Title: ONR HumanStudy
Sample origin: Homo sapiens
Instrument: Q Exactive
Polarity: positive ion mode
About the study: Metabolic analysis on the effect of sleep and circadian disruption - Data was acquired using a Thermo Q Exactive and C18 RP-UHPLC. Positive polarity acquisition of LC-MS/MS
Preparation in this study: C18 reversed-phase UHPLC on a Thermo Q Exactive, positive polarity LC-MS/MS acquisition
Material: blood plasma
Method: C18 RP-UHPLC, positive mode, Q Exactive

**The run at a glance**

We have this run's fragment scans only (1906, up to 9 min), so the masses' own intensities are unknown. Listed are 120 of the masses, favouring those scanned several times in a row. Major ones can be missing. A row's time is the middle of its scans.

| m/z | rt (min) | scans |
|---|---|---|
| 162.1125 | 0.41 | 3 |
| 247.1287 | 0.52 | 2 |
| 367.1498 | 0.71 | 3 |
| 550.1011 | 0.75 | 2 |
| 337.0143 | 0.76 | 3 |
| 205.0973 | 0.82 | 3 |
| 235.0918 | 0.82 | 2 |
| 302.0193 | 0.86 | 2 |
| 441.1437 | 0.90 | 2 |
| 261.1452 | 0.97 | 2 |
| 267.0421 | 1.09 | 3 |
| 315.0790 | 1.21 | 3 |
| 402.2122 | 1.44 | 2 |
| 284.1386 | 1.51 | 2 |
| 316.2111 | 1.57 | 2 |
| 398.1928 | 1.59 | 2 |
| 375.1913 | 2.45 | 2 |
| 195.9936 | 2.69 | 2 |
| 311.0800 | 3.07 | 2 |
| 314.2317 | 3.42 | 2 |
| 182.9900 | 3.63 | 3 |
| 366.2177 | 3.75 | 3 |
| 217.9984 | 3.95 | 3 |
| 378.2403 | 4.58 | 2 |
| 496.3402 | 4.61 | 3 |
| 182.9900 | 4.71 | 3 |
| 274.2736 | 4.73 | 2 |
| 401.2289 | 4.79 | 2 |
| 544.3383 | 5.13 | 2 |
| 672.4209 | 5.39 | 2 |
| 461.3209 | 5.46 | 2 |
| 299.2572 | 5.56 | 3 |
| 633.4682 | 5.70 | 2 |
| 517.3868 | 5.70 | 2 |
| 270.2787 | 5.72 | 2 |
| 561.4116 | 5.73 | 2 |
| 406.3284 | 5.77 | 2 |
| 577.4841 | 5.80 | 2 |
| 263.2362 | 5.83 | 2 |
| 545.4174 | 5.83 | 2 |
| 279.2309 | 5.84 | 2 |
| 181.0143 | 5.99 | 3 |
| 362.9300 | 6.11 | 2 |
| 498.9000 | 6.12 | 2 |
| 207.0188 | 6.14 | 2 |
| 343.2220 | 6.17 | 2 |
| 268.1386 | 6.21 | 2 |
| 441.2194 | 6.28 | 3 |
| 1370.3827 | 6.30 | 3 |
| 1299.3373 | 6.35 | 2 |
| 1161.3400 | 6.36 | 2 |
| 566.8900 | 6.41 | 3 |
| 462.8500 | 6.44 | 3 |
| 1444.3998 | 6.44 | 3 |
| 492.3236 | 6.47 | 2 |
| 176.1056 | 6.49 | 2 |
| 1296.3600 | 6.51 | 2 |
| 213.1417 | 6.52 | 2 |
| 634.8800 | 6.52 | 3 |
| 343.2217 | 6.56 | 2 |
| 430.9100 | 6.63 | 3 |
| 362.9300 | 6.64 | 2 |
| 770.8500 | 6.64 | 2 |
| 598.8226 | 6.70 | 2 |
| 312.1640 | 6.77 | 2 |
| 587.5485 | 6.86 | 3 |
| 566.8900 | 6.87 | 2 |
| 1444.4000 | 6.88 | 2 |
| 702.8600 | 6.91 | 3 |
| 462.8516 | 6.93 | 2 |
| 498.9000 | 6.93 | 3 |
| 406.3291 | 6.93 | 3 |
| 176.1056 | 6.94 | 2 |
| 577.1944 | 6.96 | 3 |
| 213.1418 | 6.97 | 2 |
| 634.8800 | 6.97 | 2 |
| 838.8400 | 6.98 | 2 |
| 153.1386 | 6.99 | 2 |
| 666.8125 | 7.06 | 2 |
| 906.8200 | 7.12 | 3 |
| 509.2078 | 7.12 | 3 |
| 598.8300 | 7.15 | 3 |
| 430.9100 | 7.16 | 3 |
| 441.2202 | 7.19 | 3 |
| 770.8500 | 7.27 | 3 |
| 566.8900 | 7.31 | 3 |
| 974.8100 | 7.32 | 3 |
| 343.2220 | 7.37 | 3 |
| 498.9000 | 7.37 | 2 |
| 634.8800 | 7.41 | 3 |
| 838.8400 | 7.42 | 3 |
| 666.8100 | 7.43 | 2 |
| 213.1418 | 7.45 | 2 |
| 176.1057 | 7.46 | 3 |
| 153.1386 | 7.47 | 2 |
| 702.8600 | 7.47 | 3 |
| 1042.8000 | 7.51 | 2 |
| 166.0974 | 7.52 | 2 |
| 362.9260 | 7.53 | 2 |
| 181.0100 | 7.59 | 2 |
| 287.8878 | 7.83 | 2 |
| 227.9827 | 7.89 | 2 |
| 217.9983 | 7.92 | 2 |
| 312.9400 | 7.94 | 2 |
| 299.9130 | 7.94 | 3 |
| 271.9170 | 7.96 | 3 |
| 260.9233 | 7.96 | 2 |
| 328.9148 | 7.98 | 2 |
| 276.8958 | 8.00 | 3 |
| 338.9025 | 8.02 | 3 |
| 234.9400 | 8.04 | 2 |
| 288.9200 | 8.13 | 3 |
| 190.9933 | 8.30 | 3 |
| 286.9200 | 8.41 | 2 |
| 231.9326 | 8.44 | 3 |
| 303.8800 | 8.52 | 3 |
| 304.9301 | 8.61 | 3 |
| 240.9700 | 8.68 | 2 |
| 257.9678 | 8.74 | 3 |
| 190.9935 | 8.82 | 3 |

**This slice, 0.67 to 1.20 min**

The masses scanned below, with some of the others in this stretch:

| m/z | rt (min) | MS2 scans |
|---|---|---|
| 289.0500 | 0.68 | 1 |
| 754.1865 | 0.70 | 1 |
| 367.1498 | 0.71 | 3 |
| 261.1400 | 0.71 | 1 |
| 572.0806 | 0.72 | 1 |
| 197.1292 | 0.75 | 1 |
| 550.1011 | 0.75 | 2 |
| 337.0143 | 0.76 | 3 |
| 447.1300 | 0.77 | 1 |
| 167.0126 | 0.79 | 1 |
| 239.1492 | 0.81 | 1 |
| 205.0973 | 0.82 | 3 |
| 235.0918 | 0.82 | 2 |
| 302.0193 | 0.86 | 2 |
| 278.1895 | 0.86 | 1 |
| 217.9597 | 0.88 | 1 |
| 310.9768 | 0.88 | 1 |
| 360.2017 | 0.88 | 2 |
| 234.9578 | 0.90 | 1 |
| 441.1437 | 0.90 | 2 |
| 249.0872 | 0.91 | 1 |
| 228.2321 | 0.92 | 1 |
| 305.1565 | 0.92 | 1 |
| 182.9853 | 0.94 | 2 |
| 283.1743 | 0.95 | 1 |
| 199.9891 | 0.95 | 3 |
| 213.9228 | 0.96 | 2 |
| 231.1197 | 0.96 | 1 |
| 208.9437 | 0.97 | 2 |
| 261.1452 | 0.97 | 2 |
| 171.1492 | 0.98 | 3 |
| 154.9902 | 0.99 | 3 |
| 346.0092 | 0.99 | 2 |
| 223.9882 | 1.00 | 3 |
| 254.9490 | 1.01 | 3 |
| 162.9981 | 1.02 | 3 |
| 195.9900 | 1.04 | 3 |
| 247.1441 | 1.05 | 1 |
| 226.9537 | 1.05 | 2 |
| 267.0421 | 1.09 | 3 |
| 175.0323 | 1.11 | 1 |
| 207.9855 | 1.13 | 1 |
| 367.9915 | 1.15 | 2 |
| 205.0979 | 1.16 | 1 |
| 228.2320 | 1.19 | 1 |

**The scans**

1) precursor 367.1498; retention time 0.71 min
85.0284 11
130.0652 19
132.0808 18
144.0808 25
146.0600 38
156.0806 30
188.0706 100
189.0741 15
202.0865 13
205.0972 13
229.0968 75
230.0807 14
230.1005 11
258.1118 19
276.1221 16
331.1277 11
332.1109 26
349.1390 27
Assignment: Level 3: C17H22N2O7 | [M+H]+ | 1-beta-D-Glucopyranosyl-L-tryptophan or isomer | NC(Cc1cn(C2OC(CO)C(O)C(O)C2O)c2ccccc12)C(=O)O.
Annotated peaks: 85.0284 C4H5O2+ | 130.0652 C9H8N+ | 132.0808 C9H10N+ | 144.0808 C10H10N+ | 146.0600 C9H8NO+ | 156.0806 C11H10N+ | 188.0706 C11H10NO2+ | 202.0865 C12H12NO2+ | 229.0968 C13H13N2O2+ | 230.0807 C13H12NO3+ | 258.1118 C15H16NO3+ | 276.1221 C15H18NO4+ (loss of C2H5NO3) | 332.1109 C17H18NO6+ (loss of H2O + NH3)

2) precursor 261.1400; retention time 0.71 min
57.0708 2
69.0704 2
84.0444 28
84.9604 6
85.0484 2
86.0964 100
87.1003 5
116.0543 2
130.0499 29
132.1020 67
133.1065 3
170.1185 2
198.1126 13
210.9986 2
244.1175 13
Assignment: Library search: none. Formula: undetermined. Low-mass fragments fit 84.0444 C4H6NO+. Possible markers: 84.0444 (glutamate or glutamine fragment).

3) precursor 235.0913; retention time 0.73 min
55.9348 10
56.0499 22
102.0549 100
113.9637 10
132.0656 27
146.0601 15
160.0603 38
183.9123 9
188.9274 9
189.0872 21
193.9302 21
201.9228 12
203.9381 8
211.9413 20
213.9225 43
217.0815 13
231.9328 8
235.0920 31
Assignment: Likely Ethylenediaminetriacetic acid, O=C(O)CNCCN(CC(=O)O)CC(=O)O (C8H14N2O6, [M+H]+).
Candidates for C8H14N2O6 [M+H]+, with the chance of each: Ethylenediaminetriacetic acid, O=C(O)CNCCN(CC(=O)O)CC(=O)O 0.70 | not listed 0.30
Annotated peaks: 56.0499 C3H6N+ | 102.0549 C4H8NO2+ (*CCNCC(=O)O) | 132.0656 C5H10NO3+ | 160.0603 C6H10NO4+ (*CCN(CC(=O)O)CC(=O)O) | 189.0872 C7H13N2O4+ (loss of CH2O2) | 217.0815 C8H13N2O5+ (loss of H2O) | 235.0920 C8H15N2O6+ precursor

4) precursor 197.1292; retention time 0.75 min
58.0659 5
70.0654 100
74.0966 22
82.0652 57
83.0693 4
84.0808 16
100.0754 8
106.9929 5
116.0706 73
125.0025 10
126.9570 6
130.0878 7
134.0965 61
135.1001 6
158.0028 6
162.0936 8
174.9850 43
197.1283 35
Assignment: Composition C10H17N2O2+; not identified further. Class: Carboxylic acids and derivatives. Possibly formed in the source.
Annotated peaks: 58.0659 C3H8N+ | 70.0654 C4H8N+ | 74.0966 C4H12N+ | 82.0652 C5H8N+ | 84.0808 C5H10N+ | 100.0754 C5H10NO+ (loss of C5H7NO) | 116.0706 C5H10NO2+ (loss of C5H7N) | 134.0965 C9H12N+ (loss of CH5NO2) | 197.1283 C10H17N2O2+ precursor

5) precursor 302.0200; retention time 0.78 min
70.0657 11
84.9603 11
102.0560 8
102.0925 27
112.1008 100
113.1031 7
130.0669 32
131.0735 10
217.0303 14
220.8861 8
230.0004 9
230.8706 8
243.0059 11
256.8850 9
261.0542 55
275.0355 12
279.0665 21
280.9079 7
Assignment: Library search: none. Formula: undetermined. Low-mass fragments fit 102.0560 C4H8NO2+, 70.0657 C4H8N+.

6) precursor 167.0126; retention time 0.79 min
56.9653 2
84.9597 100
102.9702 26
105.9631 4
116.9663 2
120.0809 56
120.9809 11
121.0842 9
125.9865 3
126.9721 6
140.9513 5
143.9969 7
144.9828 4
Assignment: Reads as calcium adduct ion (CaC5H7N2O2+).

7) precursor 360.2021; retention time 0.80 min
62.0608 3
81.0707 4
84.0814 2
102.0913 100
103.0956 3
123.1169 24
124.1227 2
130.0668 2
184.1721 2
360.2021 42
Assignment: Ion C17H30NO7+, likely [M+H]+ of C17H29NO7; structure open.
Candidates for C17H29NO7 [M+H]+, with the chance of each: CC1(C)CC(OC(=O)CC(CC(=O)O)C(=O)O)CC(C)(C)N1CCO (in silico) 0.13 | not listed 0.87
Annotated peaks: 102.0913 C5H12NO+ | 123.1169 C9H15+ | 360.2021 C17H30NO7+ precursor

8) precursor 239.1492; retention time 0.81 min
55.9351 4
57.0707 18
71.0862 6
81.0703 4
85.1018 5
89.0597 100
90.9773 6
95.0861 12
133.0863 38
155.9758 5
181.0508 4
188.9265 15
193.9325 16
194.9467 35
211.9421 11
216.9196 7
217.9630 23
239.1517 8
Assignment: Likely pentaethylene glycol, OCCOCCOCCOCCOCCO (C10H22O6, [M+H]+). Class: Organooxygen compounds.
Candidates for C10H22O6 [M+H]+, with the chance of each: pentaethylene glycol, OCCOCCOCCOCCOCCO 0.72 | not listed 0.28
Annotated peaks: 57.0707 C4H9+ | 71.0862 C5H11+ | 81.0703 C6H9+ | 85.1018 C6H13+ | 89.0597 C4H9O2+ (*CCOCCO) | 95.0861 C7H11+ | 133.0863 C6H13O3+ (*CCOCCOCCO)

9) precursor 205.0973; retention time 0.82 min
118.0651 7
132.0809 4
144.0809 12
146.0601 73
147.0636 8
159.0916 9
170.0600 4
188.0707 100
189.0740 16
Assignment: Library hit: Tryptophan; C11H12N2O2; [M+H]+; NC(Cc1c[nH]c2ccccc12)C(=O)O. Could also be O=C(O)CNCc1c[nH]c2ccccc12.
Annotated peaks: 118.0651 C8H8N+ (loss of C3H5NO2) | 132.0809 C9H10N+ (loss of C2H3NO2) | 144.0809 C10H10N+ (loss of CH3NO2) | 146.0601 C9H8NO+ (loss of C2H5NO) | 159.0916 C10H11N2+ (loss of CH2O2) | 170.0600 C11H8NO+ (loss of H2O + NH3) | 188.0707 C11H10NO2+ (loss of NH3)

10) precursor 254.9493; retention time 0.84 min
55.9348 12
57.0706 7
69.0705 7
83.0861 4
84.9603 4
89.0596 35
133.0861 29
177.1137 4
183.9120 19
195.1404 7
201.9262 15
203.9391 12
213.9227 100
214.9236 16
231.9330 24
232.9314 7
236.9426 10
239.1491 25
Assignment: Reads as inorganic or metal-containing ion.

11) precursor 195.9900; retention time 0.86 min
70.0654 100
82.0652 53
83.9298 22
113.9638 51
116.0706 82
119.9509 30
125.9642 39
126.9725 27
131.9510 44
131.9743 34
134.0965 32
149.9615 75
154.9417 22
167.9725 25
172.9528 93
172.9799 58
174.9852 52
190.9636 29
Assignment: Reads as inorganic or metal-containing ion. A better scan would help confirm this.

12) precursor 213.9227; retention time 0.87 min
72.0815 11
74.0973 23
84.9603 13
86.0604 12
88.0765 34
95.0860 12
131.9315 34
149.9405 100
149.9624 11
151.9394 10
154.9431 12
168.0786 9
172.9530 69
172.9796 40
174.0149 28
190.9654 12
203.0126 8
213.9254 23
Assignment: Reads as inorganic or metal-containing ion.

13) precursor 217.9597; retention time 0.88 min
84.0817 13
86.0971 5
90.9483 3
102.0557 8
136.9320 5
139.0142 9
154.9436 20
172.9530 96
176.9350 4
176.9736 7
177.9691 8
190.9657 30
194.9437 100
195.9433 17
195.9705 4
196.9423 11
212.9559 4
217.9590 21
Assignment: Reads as inorganic or metal-containing ion.

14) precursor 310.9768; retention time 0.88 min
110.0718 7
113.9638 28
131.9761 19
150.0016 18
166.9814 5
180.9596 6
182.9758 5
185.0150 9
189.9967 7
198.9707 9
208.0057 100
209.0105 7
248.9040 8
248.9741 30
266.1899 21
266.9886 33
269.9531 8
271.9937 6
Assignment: Reads as iron adduct ion (FeC10H11N2O4S+).

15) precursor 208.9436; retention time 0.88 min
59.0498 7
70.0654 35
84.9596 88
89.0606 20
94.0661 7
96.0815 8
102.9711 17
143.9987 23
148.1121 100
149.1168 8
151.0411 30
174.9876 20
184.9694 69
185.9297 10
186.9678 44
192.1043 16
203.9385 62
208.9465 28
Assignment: Reads as inorganic or metal-containing ion. A better scan would help confirm this.

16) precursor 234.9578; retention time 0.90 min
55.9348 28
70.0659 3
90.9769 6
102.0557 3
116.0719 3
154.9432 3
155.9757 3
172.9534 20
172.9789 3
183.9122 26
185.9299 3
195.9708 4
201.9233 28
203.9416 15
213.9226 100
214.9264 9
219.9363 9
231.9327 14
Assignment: Reads as inorganic or metal-containing ion.

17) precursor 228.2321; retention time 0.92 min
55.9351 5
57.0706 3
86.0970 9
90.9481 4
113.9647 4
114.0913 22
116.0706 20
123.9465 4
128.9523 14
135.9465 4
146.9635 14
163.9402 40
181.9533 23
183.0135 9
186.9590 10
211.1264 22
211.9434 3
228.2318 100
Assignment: Best ion formula, uncertain: C14H30NO+. A better scan would help confirm this. Some main peaks are unassigned, so the spectrum may be mixed.

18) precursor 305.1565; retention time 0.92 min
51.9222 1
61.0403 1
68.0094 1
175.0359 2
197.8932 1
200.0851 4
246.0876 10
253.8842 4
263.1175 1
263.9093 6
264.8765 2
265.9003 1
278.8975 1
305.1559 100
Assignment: Composition C12H26NaO7+; not identified further. This ion alone may not settle the call.

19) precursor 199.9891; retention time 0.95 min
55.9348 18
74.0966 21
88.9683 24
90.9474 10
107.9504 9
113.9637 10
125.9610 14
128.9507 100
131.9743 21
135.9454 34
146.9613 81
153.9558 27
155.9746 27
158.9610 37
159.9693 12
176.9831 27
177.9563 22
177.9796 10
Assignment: Reads as inorganic or metal-containing ion.

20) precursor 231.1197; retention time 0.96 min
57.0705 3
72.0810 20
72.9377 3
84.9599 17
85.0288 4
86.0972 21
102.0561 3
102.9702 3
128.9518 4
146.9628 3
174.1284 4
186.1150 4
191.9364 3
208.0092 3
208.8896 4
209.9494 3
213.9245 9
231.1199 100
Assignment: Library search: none. Formula: undetermined. Low-mass fragments fit 57.0705 C4H9+.

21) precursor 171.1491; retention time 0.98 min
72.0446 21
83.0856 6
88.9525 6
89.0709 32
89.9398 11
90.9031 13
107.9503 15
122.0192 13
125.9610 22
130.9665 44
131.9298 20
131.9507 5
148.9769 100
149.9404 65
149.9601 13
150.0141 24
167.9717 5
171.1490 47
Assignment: Best ion formula, uncertain: C9H19N2O+. A better scan would help confirm this. Some main peaks are unassigned, so the spectrum may be mixed.

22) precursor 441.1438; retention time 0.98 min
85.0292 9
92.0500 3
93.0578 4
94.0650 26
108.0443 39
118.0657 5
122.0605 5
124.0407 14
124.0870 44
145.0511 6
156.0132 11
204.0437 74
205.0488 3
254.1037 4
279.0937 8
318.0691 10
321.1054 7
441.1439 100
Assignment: Likely Cc1cc(C)nc(NS(=O)(=O)c2ccc(NC3OC(CO)C(O)C(O)C3O)cc2)n1 (C18H24N4O7S, [M+H]+).
Candidates for C18H24N4O7S [M+H]+, with the chance of each: Cc1cc(C)nc(NS(=O)(=O)c2ccc(NC3OC(CO)C(O)C(O)C3O)cc2)n1 0.73 | not listed 0.27
Annotated peaks: 85.0292 C4H5O2+ | 92.0500 C6H6N+ | 94.0650 C6H8N+ | 108.0443 C6H6NO+ | 118.0657 C8H8N+ | 122.0605 C7H8NO+ | 124.0870 C6H10N3+ (*Nc1nc(C)cc(C)n1) | 145.0511 C7H5N4+ | 156.0132 C2H6NO7+ | 441.1439 C18H25N4O7S+ precursor

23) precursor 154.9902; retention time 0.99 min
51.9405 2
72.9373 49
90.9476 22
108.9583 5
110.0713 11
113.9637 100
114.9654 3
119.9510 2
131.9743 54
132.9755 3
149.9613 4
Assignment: Reads as inorganic or metal-containing ion.

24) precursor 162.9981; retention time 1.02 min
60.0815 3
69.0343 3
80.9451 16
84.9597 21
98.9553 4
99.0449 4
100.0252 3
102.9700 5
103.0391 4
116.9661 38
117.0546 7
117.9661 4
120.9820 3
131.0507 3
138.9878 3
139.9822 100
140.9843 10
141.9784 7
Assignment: Reads as inorganic or metal-containing ion. A better scan would help confirm this.

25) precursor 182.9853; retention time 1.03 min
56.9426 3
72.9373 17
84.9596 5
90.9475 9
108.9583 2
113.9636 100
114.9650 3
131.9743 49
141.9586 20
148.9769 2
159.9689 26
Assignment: Reads as inorganic or metal-containing ion.

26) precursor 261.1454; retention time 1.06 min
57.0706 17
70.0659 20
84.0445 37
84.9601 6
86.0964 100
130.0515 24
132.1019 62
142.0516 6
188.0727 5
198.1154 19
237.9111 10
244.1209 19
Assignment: Putatively gamma-Glutamylleucine (C11H20N2O5, [M+H]+): CC(C)CC(N=C(O)CCC(N)C(=O)O)C(=O)O Regioisomers cannot be ruled out by MS2.
Annotated peaks: 84.0445 C4H6NO+ | 86.0964 C5H12N+ | 130.0515 C8H6N2+• | 132.1019 C6H14NO2+

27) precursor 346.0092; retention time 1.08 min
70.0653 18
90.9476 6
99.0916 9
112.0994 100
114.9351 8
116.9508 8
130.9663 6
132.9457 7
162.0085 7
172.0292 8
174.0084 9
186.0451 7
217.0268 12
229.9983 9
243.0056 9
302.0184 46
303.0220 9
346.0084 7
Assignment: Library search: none. Formula: undetermined. Neutral losses: CO2 to 302.0184. Low-mass fragments fit 99.0916 C5H11N2+, 70.0653 C4H8N+. Possible markers: 70.0653 (proline immonium).

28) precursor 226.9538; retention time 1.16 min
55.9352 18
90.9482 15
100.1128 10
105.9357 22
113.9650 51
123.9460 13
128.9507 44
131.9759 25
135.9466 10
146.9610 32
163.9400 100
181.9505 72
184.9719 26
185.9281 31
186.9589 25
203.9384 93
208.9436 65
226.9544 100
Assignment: Reads as salt cluster ion.

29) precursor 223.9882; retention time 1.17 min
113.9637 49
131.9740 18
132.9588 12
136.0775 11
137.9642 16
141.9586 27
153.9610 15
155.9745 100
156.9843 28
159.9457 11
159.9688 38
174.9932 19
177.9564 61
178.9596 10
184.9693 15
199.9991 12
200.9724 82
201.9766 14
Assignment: Reads as inorganic or metal-containing ion.

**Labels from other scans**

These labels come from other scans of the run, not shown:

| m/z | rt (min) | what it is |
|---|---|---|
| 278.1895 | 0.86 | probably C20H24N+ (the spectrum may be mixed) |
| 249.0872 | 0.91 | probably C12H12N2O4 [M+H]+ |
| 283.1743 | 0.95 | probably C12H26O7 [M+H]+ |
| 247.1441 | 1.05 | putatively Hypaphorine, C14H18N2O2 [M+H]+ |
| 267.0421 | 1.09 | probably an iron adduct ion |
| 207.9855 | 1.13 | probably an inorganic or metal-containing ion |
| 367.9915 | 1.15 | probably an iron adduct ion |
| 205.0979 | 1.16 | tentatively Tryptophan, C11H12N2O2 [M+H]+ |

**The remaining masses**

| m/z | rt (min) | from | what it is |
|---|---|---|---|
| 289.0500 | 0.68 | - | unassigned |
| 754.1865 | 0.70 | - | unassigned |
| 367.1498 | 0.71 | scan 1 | tentatively 1-beta-D-Glucopyranosyl-L-tryptophan or an isomer, C17H22N2O7 [M+H]+ |
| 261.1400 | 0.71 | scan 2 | unassigned |
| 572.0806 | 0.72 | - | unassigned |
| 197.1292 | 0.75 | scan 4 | C10H17N2O2+ |
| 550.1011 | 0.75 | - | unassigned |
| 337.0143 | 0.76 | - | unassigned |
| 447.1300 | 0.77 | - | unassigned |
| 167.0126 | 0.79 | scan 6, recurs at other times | probably a calcium adduct ion (perhaps background, or a peak's tail) |
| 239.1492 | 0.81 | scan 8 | likely pentaethylene glycol, C10H22O6 [M+H]+, usually a lab contaminant |
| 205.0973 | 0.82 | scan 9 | putatively Tryptophan or an isomer, C11H12N2O2 [M+H]+ |
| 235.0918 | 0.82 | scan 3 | likely Ethylenediaminetriacetic acid, C8H14N2O6 [M+H]+ |
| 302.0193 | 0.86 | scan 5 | unassigned |
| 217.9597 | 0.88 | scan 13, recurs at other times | probably an inorganic or metal-containing ion (perhaps background, or a peak's tail) |
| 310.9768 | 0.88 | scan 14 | probably an iron adduct ion |
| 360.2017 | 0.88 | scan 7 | probably C17H29NO7 [M+H]+ |
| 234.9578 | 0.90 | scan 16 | probably an inorganic or metal-containing ion |
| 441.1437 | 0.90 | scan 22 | likely Cc1cc(C)nc(NS(=O)(=O)c2ccc(NC3OC(CO)C(O)C(O)C3O)cc2)n1, C18H24N4O7S [M+H]+ |
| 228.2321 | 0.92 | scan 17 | tentatively C14H30NO+ (the spectrum may be mixed) |
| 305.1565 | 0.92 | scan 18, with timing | probably [M+Na]+ of the molecule that gives 283.1743 (C12H26O7) |
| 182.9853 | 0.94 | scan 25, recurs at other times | probably an inorganic or metal-containing ion (perhaps background, or a peak's tail) |
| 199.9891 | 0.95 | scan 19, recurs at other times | probably an inorganic or metal-containing ion (perhaps background, or a peak's tail) |
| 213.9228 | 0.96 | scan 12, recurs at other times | probably an inorganic or metal-containing ion (perhaps background, or a peak's tail) |
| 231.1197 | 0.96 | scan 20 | unassigned |
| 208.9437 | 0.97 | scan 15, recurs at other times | probably an inorganic or metal-containing ion (perhaps background, or a peak's tail) |
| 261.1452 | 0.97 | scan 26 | putatively gamma-Glutamylleucine or an isomer, C11H20N2O5 [M+H]+ |
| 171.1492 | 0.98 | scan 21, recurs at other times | tentatively C9H19N2O+ (the spectrum may be mixed) (perhaps background, or a peak's tail) |
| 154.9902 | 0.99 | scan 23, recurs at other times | probably an inorganic or metal-containing ion (perhaps background, or a peak's tail) |
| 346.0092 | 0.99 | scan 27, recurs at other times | unassigned (perhaps background, or a peak's tail) |
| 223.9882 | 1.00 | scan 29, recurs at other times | probably an inorganic or metal-containing ion (perhaps background, or a peak's tail) |
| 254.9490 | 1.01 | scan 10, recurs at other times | probably an inorganic or metal-containing ion (perhaps background, or a peak's tail) |
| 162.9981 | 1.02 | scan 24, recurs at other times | probably an inorganic or metal-containing ion (perhaps background, or a peak's tail) |
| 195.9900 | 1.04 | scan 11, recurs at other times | probably an inorganic or metal-containing ion (perhaps background, or a peak's tail) |
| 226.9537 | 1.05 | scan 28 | probably a salt cluster ion |
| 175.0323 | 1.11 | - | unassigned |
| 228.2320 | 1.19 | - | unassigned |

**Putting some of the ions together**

- At 0.95 min, 2 masses probably come from one molecule, C12H26O7: 283.1743 [M+H]+ and 305.1565 [M+Na]+.